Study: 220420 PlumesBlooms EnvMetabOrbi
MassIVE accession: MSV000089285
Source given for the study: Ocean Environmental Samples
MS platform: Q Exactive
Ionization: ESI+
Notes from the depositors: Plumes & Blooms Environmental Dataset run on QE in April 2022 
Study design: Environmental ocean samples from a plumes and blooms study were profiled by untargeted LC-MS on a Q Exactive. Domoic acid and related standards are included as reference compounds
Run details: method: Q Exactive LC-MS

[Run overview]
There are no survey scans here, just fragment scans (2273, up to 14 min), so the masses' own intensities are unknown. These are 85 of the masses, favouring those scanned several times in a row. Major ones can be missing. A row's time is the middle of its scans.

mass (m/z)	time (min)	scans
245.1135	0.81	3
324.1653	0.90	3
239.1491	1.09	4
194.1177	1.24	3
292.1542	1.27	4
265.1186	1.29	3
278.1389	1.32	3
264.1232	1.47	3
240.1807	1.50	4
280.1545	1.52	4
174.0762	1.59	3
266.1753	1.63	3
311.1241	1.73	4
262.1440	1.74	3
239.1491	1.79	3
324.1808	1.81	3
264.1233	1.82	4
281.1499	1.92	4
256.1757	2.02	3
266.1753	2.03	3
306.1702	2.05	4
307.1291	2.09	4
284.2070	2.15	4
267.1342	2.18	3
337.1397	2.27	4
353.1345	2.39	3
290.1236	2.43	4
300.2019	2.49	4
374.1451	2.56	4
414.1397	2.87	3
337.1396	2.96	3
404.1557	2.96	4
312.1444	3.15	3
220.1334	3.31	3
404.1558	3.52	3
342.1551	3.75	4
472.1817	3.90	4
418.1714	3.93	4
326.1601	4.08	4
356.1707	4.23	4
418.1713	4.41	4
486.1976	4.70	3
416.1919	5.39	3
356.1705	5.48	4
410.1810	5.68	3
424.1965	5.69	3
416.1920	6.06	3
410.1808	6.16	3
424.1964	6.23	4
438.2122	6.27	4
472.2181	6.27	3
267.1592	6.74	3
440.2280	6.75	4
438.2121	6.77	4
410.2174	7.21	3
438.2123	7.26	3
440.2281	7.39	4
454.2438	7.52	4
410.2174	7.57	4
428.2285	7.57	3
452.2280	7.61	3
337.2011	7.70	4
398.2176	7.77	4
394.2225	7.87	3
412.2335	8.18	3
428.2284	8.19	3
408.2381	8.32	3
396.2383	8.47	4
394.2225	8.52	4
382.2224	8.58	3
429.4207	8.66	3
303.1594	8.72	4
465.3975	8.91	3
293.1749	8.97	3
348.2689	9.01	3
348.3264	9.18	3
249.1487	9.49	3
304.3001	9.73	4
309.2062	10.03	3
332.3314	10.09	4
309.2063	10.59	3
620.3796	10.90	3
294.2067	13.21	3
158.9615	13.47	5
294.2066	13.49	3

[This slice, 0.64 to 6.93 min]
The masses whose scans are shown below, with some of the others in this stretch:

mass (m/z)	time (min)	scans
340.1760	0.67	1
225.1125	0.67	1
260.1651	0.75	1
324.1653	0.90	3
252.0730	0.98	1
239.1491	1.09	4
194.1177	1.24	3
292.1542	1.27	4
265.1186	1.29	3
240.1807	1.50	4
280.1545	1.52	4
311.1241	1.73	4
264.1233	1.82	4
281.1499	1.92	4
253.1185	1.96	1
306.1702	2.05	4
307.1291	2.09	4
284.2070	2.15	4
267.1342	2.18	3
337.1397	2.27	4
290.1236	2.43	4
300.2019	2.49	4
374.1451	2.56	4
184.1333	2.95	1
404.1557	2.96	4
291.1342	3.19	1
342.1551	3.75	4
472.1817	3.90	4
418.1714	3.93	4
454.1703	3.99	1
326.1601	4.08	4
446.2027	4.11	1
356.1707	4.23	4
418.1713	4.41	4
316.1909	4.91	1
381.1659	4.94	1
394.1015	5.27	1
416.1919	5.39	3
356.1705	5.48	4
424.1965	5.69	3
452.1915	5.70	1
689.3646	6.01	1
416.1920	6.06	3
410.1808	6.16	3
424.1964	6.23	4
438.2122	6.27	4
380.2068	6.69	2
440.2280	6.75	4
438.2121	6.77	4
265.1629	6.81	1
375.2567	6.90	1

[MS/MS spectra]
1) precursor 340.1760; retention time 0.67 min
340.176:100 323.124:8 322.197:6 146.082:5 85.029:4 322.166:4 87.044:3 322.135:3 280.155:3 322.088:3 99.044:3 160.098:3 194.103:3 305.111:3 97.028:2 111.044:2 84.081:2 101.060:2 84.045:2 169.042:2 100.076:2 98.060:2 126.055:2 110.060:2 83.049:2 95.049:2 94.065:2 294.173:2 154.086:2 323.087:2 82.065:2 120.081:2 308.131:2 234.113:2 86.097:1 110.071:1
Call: Best ion formula, uncertain: C17H26NO6+.
Peaks: 82.065: C5H8N+; 83.049: C5H7O+; 84.045: C4H6NO+; 84.081: C5H10N+; 85.029: C4H5O2+; 86.097: C5H12N+; 87.044: C4H7O2+; 94.065: C6H8N+; 95.049: C6H7O+; 97.028: C5H5O2+; 98.060: C5H8NO+; 99.044: C5H7O2+; 100.076: C5H10NO+; 101.060: C5H9O2+; 110.060: C6H8NO+; 111.044: C6H7O2+; 120.081: C8H10N+; 126.055: C6H8NO2+; 146.082: C6H12NO3+; 154.086: C8H12NO2+; 160.098: C7H14NO3+; 194.103: C7H16NO5+; 234.113: C13H16NO3+; 280.155: C15H22NO4+ loss of C2H4O2; 322.166: C17H24NO5+ loss of H2O; 340.176: C17H26NO6+ (precursor)

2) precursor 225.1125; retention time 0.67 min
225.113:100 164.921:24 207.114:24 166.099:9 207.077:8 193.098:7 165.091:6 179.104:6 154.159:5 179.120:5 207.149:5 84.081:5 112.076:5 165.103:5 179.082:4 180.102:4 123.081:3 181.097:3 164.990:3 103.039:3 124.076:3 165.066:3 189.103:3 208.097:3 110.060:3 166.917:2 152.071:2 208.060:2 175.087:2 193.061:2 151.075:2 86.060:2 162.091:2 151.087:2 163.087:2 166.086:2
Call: Precursor loses C2H4O2 to 165.091. By mass alone: 166.086 C9H12NO2+, 152.071 C8H10NO2+, 151.087 C8H11N2O+, 151.075 C9H11O2+, 123.081 C8H11O+, 103.039 C4H7O3+, 86.060 C4H8NO+, 84.081 C5H10N+.

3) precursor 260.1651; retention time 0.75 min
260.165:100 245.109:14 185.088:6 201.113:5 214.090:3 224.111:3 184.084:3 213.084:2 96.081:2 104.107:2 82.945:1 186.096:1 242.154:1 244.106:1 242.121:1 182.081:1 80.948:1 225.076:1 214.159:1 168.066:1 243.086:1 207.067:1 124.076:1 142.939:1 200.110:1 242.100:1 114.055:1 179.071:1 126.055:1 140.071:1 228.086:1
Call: By mass alone: 96.081 C6H10N+.

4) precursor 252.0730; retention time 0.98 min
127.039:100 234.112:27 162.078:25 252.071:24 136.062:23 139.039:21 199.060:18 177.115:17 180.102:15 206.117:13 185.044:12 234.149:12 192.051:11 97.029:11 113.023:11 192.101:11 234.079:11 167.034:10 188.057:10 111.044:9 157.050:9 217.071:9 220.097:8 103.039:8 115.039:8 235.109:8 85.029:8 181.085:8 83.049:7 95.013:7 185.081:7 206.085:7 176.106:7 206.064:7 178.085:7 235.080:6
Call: [M+H]+ of C9H9N5O4; best candidate, uncertain: 2-(9H-purin-6-ylamino)butanedioic acid, O=C(O)CC(Nc1ncnc2[nH]cnc12)C(=O)O.
Ranked candidates for C9H9N5O4 [M+H]+: 0.53 2-(9H-purin-6-ylamino)butanedioic acid, O=C(O)CC(Nc1ncnc2[nH]cnc12)C(=O)O; 0.47 none of these
Peaks: 83.049: C5H7O+; 85.029: C4H5O2+; 95.013: C5H3O2+; 97.029: C5H5O2+; 103.039: C4H7O3+; 111.044: C6H7O2+; 113.023: C5H5O3+; 115.039: C5H7O3+; 127.039: C6H7O3+; 136.062: C5H6N5+; 162.078: C7H8N5+ loss of C2H2O4; 188.057: C8H6N5O+ loss of CH2O2 + H2O; 192.051: C7H6N5O2+ loss of C2H4O2; 252.071: C9H10N5O4+ (precursor)

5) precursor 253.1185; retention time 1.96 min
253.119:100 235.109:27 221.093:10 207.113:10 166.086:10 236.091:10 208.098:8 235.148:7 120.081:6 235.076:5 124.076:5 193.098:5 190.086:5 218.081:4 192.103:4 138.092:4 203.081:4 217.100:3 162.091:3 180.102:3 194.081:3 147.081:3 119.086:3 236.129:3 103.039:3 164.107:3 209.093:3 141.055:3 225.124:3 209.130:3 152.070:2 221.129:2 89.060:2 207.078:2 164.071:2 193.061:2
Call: The ion is C12H17N2O4+.
Peaks: 89.060: C4H9O2+; 103.039: C4H7O3+; 119.086: C9H11+; 120.081: C8H10N+; 124.076: C7H10NO+; 138.092: C8H12NO+; 141.055: C7H9O3+; 147.081: C10H11O+; 152.070: C8H10NO2+; 162.091: C10H12NO+ loss of C2H5NO3; 164.071: C9H10NO2+ loss of C3H7NO2; 164.107: C10H14NO+ loss of C2H3NO3; 166.086: C9H12NO2+ loss of C3H5NO2; 180.102: C10H14NO2+ loss of C2H3NO2; 190.086: C11H12NO2+ loss of CH5NO2; 192.103: C11H14NO2+ loss of CH3NO2; 193.061: C9H9N2O3+ loss of C3H8O; 193.098: C10H13N2O2+ loss of C2H4O2; 194.081: C10H12NO3+ loss of C2H5NO; 203.081: C11H11N2O2+; 207.113: C11H15N2O2+ loss of CH2O2; 208.098: C11H14NO3+ loss of CH3NO; 209.093: C10H13N2O3+ loss of C2H4O; 218.081: C12H12NO3+ loss of H2O + NH3; 221.093: C11H13N2O3+ loss of CH4O; 225.124: C11H17N2O3+ loss of CO; 236.091: C12H14NO4+ loss of NH3; 253.119: C12H17N2O4+ (precursor)

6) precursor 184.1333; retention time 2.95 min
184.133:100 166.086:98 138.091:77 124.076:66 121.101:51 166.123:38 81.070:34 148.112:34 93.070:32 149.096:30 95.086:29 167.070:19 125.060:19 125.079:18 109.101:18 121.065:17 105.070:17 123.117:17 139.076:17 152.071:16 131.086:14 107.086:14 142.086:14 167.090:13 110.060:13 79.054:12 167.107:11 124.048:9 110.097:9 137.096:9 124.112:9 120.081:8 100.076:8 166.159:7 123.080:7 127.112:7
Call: The ion is C10H18NO2+.
Peaks: 79.054: C6H7+; 81.070: C6H9+; 93.070: C7H9+ loss of C3H9NO2; 95.086: C7H11+ loss of C3H7NO2; 100.076: C5H10NO+ loss of C5H8O; 105.070: C8H9+; 107.086: C8H11+ loss of C2H7NO2; 109.101: C8H13+ loss of C2H5NO2; 110.060: C6H8NO+ loss of C4H10O; 110.097: C7H12N+ loss of C3H6O2; 120.081: C8H10N+; 121.065: C8H9O+; 121.101: C9H13+ loss of CH5NO2; 123.080: C8H11O+ loss of C2H7NO; 123.117: C9H15+ loss of CH3NO2; 124.076: C7H10NO+ loss of C3H8O; 124.112: C8H14N+ loss of C2H4O2; 125.060: C7H9O2+ loss of C3H9N; 127.112: C8H15O+ loss of C2H3NO; 131.086: C10H11+ loss of 2 H2O + NH3; 137.096: C9H13O+ loss of CH5NO; 138.091: C8H12NO+ loss of C2H6O; 139.076: C8H11O2+ loss of C2H7N; 142.086: C7H12NO2+ loss of C3H6; 148.112: C10H14N+ loss of 2 H2O; 149.096: C10H13O+ loss of H2O + NH3; 166.123: C10H16NO+ loss of H2O; 167.107: C10H15O2+ loss of NH3; 184.133: C10H18NO2+ (precursor)

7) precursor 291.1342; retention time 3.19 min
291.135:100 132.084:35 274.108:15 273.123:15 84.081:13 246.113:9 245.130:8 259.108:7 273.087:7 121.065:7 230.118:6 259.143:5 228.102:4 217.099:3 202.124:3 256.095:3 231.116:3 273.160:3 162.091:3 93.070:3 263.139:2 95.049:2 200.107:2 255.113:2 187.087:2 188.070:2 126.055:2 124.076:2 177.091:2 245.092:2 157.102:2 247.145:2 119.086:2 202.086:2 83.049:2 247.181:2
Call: Best ion formula, uncertain: C15H19N2O4+.
Peaks: 83.049: C5H7O+; 84.081: C5H10N+; 93.070: C7H9+; 95.049: C6H7O+; 119.086: C9H11+; 121.065: C8H9O+; 124.076: C7H10NO+; 126.055: C6H8NO2+; 157.102: C12H13+; 162.091: C10H12NO+; 177.091: C11H13O2+; 187.087: C11H11N2O+; 200.107: C13H14NO+ loss of C2H5NO3; 202.086: C12H12NO2+ loss of C3H7NO2; 202.124: C13H16NO+ loss of C2H3NO3; 228.102: C14H14NO2+ loss of CH5NO2; 230.118: C14H16NO2+ loss of CH3NO2; 245.092: C13H13N2O3+ loss of C2H6O; 246.113: C14H16NO3+ loss of CH3NO; 247.145: C14H19N2O2+ loss of CO2; 255.113: C15H15N2O2+ loss of 2 H2O; 259.108: C14H15N2O3+ loss of CH4O; 263.139: C14H19N2O3+ loss of CO; 273.123: C15H17N2O3+ loss of H2O; 274.108: C15H16NO4+ loss of NH3; 291.135: C15H19N2O4+ (precursor)

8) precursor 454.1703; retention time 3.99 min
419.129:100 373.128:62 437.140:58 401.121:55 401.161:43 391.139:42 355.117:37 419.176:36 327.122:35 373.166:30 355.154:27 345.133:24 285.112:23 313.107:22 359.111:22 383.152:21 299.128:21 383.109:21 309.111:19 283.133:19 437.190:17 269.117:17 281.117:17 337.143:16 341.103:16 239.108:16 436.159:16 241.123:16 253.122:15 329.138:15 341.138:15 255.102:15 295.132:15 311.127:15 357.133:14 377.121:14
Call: Precursor loses H2O to 436.159.

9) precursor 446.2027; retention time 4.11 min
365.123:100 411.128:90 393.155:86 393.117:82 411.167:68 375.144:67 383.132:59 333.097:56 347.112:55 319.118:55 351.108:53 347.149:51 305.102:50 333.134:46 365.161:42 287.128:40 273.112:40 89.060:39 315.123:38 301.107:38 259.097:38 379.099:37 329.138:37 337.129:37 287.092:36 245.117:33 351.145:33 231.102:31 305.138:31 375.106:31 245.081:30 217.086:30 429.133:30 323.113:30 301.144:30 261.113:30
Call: Likely formula C20H28O10 ([M+NH4]+, ion C20H32NO10+).
Peaks: 89.060: C4H9O2+; 217.086: C13H13O3+; 231.102: C14H15O3+; 245.081: C14H13O4+; 245.117: C15H17O3+; 287.128: C17H19O4+; 301.107: C17H17O5+; 301.144: C18H21O4+; 305.138: C17H21O5+; 315.123: C18H19O5+; 319.118: C17H19O6+; 329.138: C19H21O5+; 333.097: C17H17O7+; 333.134: C18H21O6+; 337.129: C17H21O7+; 347.112: C18H19O7+; 347.149: C19H23O6+; 351.108: C17H19O8+; 351.145: C18H23O7+; 365.123: C18H21O8+; 365.161: C19H25O7+; 375.144: C20H23O7+; 393.155: C20H25O8+ loss of 2 H2O + NH3

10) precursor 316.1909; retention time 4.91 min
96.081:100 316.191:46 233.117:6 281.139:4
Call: Best ion formula, uncertain: C19H26NO3+.
Peaks: 96.081: C6H10N+; 233.117: C14H17O3+ loss of C5H9N; 316.191: C19H26NO3+ (precursor)

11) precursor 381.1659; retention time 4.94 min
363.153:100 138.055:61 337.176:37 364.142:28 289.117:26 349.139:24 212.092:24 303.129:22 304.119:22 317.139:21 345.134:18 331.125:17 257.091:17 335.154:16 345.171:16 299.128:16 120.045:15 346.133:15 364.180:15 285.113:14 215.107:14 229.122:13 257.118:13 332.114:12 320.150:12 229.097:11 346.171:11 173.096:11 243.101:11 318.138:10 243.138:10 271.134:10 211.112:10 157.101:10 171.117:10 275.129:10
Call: The ion is C18H25N2O7+. This scan alone may not settle the call.

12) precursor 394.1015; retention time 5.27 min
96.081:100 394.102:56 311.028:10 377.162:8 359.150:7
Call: By mass alone: 96.081 C6H10N+. Formula candidates: C20H19ClF2NO3+, score 0.32; C19H19F2NO4P+, score 0.22.

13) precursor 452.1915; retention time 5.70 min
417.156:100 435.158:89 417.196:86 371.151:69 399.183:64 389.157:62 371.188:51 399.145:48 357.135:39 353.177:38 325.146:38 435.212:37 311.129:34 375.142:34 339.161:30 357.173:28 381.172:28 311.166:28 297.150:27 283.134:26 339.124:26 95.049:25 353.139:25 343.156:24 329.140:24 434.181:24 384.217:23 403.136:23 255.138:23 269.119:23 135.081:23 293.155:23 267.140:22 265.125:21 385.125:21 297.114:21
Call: The ion is C22H30NO9+.

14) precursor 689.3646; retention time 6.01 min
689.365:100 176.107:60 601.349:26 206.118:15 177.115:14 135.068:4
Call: Formula candidates: C36H53N2O11+, score 0.29.

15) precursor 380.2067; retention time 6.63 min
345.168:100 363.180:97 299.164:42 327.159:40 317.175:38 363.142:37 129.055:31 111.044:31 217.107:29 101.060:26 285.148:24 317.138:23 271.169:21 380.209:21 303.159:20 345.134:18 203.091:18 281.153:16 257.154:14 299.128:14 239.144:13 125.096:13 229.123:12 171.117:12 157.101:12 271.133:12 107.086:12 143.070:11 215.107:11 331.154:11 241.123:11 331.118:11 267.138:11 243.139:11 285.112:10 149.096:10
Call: Likely formula C20H26O6 ([M+NH4]+, ion C20H30NO6+).
Peaks: 101.060: C5H9O2+; 107.086: C8H11+; 111.044: C6H7O2+; 125.096: C8H13O+; 129.055: C6H9O3+; 143.070: C7H11O3+; 149.096: C10H13O+; 157.101: C12H13+; 171.117: C13H15+; 203.091: C9H15O5+; 215.107: C14H15O2+; 217.107: C10H17O5+; 229.123: C15H17O2+; 239.144: C17H19O+; 243.139: C16H19O2+; 257.154: C17H21O2+; 267.138: C18H19O2+; 271.133: C17H19O3+; 271.169: C18H23O2+; 281.153: C19H21O2+; 285.112: C17H17O4+; 285.148: C18H21O3+; 299.128: C18H19O4+; 299.164: C19H23O3+; 303.159: C18H23O4+ loss of C2H7NO2; 317.138: C18H21O5+; 317.175: C19H25O4+ loss of CH5NO2; 327.159: C20H23O4+ loss of 2 H2O + NH3; 331.154: C19H23O5+; 363.180: C20H27O6+ loss of NH3; 380.209: C20H30NO6+ (precursor)

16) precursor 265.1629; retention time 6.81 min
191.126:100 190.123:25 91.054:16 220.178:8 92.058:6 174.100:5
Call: Best ion formula, uncertain: C15H22NO3+. The selected precursor is its M+1 isotope peak.

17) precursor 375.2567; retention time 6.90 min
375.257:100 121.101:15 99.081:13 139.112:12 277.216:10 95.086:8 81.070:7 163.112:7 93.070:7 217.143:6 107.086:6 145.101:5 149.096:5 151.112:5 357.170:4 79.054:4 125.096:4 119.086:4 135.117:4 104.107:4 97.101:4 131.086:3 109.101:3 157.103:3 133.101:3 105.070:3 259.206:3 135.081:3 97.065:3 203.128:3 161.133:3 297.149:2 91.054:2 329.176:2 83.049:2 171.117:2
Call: By mass alone: 171.117 C13H15+, 163.112 C11H15O+, 161.133 C12H17+, 151.112 C10H15O+, 149.096 C10H13O+, 145.101 C11H13+, 139.112 C9H15O+, 135.117 C10H15+, 135.081 C9H11O+, 133.101 C10H13+, 131.086 C10H11+, 125.096 C8H13O+, 121.101 C9H13+, 119.086 C9H11+, 109.101 C8H13+, 107.086 C8H11+, 105.070 C8H9+, 104.107 C5H14NO+, 99.081 C6H11O+, 97.101 C7H13+, 97.065 C6H9O+, 95.086 C7H11+, 93.070 C7H9+, 91.054 C7H7+, 83.049 C5H7O+, 81.070 C6H9+, 79.054 C6H7+.

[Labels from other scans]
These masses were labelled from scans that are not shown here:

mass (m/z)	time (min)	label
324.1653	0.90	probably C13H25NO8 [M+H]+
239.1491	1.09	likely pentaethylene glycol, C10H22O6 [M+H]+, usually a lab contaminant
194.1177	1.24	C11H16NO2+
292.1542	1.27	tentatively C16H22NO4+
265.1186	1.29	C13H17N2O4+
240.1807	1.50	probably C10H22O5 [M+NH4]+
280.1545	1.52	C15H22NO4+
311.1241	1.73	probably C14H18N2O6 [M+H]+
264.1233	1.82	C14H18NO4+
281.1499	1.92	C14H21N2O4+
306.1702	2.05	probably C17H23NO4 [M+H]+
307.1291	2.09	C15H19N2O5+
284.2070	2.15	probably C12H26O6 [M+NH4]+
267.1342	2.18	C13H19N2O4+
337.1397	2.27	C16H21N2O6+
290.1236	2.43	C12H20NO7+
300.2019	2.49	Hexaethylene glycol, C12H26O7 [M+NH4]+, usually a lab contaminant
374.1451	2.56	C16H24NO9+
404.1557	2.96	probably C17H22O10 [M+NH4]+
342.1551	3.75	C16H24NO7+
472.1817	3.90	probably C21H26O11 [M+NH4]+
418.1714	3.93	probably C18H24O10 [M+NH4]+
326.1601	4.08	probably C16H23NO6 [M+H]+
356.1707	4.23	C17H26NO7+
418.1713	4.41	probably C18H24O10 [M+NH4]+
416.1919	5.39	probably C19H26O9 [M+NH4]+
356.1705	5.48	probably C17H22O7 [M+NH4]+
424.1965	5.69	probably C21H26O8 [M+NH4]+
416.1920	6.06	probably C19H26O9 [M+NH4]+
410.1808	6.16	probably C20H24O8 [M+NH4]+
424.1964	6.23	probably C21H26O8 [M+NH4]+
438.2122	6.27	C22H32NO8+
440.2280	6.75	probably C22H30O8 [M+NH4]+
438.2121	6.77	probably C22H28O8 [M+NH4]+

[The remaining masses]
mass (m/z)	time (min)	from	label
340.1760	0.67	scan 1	tentatively C17H26NO6+
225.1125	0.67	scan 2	unknown
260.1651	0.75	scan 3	unknown
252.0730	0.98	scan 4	tentatively 2-(9H-purin-6-ylamino)butanedioic acid, C9H9N5O4 [M+H]+
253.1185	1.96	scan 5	C12H17N2O4+
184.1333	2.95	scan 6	C10H18NO2+
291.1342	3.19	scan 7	tentatively C15H19N2O4+
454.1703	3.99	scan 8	unknown
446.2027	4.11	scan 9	probably C20H28O10 [M+NH4]+
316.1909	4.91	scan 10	tentatively C19H26NO3+
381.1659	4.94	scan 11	probably C18H25N2O7+
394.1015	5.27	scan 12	unknown
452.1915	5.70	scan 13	probably C22H30NO9+
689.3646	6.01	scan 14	unknown
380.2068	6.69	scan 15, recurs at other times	probably C20H26O6 [M+NH4]+ (perhaps background, or a peak's tail)
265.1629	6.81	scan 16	perhaps an isotope peak of C15H22NO3+
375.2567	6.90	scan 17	unknown